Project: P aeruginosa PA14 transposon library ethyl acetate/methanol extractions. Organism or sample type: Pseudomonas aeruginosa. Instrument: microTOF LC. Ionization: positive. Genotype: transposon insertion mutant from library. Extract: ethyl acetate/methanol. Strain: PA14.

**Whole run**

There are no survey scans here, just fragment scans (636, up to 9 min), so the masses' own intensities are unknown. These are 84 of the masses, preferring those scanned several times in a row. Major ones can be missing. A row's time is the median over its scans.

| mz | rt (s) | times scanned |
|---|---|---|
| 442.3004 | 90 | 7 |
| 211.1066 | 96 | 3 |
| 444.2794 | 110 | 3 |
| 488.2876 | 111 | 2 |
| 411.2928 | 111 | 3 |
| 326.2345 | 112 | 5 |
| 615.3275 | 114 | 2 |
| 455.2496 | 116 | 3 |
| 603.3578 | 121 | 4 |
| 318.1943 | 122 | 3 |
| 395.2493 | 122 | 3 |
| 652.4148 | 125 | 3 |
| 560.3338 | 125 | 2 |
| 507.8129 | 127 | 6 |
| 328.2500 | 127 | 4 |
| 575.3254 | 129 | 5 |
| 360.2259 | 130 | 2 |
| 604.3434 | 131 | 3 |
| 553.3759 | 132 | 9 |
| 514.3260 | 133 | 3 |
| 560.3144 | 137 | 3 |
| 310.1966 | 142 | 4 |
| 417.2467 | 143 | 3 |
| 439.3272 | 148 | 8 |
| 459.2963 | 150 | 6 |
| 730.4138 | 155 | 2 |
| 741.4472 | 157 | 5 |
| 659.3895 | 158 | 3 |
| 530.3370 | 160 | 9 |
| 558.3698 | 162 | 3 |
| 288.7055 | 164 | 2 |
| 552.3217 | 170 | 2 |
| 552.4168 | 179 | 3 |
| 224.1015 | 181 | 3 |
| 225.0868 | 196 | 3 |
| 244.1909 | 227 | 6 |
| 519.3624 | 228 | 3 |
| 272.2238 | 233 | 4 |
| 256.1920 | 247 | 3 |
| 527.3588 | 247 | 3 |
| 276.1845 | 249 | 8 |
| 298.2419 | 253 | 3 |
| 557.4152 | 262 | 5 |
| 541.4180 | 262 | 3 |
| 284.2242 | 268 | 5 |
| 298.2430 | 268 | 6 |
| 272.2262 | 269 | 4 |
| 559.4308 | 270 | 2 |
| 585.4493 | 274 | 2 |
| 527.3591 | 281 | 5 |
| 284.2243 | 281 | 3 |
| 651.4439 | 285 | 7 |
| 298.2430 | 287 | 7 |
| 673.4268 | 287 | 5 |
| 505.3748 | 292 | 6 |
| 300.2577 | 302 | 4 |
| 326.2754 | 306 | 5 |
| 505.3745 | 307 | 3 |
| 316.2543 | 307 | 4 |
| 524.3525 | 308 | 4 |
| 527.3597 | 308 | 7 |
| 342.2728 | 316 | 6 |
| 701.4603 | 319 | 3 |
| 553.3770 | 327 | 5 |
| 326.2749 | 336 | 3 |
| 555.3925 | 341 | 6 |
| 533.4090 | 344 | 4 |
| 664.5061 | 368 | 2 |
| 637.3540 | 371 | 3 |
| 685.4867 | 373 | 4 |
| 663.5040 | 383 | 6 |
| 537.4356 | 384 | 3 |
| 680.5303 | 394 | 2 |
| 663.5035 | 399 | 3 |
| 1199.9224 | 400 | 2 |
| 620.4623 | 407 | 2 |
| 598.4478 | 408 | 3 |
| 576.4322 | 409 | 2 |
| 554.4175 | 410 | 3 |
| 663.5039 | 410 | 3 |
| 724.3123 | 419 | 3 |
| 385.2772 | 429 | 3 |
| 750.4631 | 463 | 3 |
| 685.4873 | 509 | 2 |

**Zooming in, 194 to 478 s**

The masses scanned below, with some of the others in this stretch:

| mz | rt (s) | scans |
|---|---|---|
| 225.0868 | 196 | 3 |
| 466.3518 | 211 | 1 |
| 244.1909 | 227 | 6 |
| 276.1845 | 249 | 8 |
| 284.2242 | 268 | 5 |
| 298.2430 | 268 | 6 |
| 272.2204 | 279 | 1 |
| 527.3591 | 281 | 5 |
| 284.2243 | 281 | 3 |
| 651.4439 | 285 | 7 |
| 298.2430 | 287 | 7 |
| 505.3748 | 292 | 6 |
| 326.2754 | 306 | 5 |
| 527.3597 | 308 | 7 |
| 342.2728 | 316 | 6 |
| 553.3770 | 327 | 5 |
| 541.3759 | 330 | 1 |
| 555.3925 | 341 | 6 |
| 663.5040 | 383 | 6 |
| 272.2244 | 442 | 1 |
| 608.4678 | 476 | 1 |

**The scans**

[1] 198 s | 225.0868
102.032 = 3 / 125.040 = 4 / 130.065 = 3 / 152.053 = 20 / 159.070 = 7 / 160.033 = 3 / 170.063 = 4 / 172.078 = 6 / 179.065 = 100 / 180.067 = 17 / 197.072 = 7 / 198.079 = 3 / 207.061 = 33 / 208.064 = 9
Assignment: Ion formula probably C13H10N3O+. The selected precursor is its M+1 isotope peak.

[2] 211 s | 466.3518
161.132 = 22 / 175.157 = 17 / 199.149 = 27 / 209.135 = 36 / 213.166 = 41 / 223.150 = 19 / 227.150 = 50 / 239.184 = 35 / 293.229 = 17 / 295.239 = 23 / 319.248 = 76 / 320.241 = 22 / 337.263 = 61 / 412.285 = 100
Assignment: Ion formula probably C27H48NO5+. Estimated probability 0.61.
Chance of each structure for C27H47NO5 [M+H]+: CC(CCC(=O)NCCCO)C1CCC2C3C(O)CC4CC(O)CCC4(C)C3CC(O)C12C 0.21; COCCNC(=O)CCC(C)C1CCC2C3C(O)CC4CC(O)CCC4(C)C3CC(O)C12C 0.05; other 0.74

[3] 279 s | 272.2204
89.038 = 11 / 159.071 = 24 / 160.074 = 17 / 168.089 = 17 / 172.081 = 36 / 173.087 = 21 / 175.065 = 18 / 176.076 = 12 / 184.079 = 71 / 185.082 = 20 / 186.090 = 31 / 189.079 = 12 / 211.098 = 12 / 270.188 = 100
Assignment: Ion formula probably C15H30NO3+. A better scan would help confirm this. Some main peaks are unassigned, so the spectrum may be mixed.

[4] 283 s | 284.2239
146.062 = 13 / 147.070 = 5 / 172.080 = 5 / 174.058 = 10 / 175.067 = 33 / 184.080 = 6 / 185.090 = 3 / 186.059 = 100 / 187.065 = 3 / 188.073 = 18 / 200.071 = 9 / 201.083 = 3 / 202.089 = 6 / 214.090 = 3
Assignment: Probably not a sample metabolite as such: calcium adduct ion, CaC15H34NO+. Estimated probability 0.55.

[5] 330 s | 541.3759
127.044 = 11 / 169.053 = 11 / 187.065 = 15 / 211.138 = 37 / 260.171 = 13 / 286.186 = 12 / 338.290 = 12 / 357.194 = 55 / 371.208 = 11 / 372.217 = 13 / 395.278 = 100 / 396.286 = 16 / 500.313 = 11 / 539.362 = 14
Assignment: Ion formula probably C30H53O8+. This ion alone may not settle the call. Estimated probability 0.76.

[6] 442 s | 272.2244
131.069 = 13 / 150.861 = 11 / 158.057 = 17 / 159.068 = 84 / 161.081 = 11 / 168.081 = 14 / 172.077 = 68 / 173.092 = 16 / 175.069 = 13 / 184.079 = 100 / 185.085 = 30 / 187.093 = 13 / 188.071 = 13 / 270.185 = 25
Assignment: Ion formula probably C15H30NO3+. A better scan would help confirm this. Some main peaks are unassigned, so the spectrum may be mixed.

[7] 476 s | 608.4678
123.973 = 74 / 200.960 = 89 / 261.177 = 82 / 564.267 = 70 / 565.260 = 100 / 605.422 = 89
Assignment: Ion formula probably C32H67NO7P+.

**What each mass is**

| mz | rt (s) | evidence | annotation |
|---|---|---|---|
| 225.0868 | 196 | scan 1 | perhaps an isotope peak of C13H10N3O+ |
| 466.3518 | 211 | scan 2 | tentatively C27H48NO5+ |
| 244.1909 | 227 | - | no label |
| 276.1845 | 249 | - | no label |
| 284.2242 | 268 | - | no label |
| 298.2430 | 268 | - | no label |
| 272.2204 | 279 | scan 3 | tentatively C15H30NO3+ (the spectrum may be mixed) |
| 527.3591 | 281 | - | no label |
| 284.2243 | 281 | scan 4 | probably a calcium adduct ion |
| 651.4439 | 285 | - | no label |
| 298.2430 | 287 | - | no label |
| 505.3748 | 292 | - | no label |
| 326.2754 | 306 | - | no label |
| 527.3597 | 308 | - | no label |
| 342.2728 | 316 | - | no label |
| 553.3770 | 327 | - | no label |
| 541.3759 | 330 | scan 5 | tentatively C30H53O8+ |
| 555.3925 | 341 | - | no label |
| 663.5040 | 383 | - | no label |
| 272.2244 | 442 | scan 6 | tentatively C15H30NO3+ (the spectrum may be mixed) |
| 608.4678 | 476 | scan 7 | tentatively C32H67NO7P+ |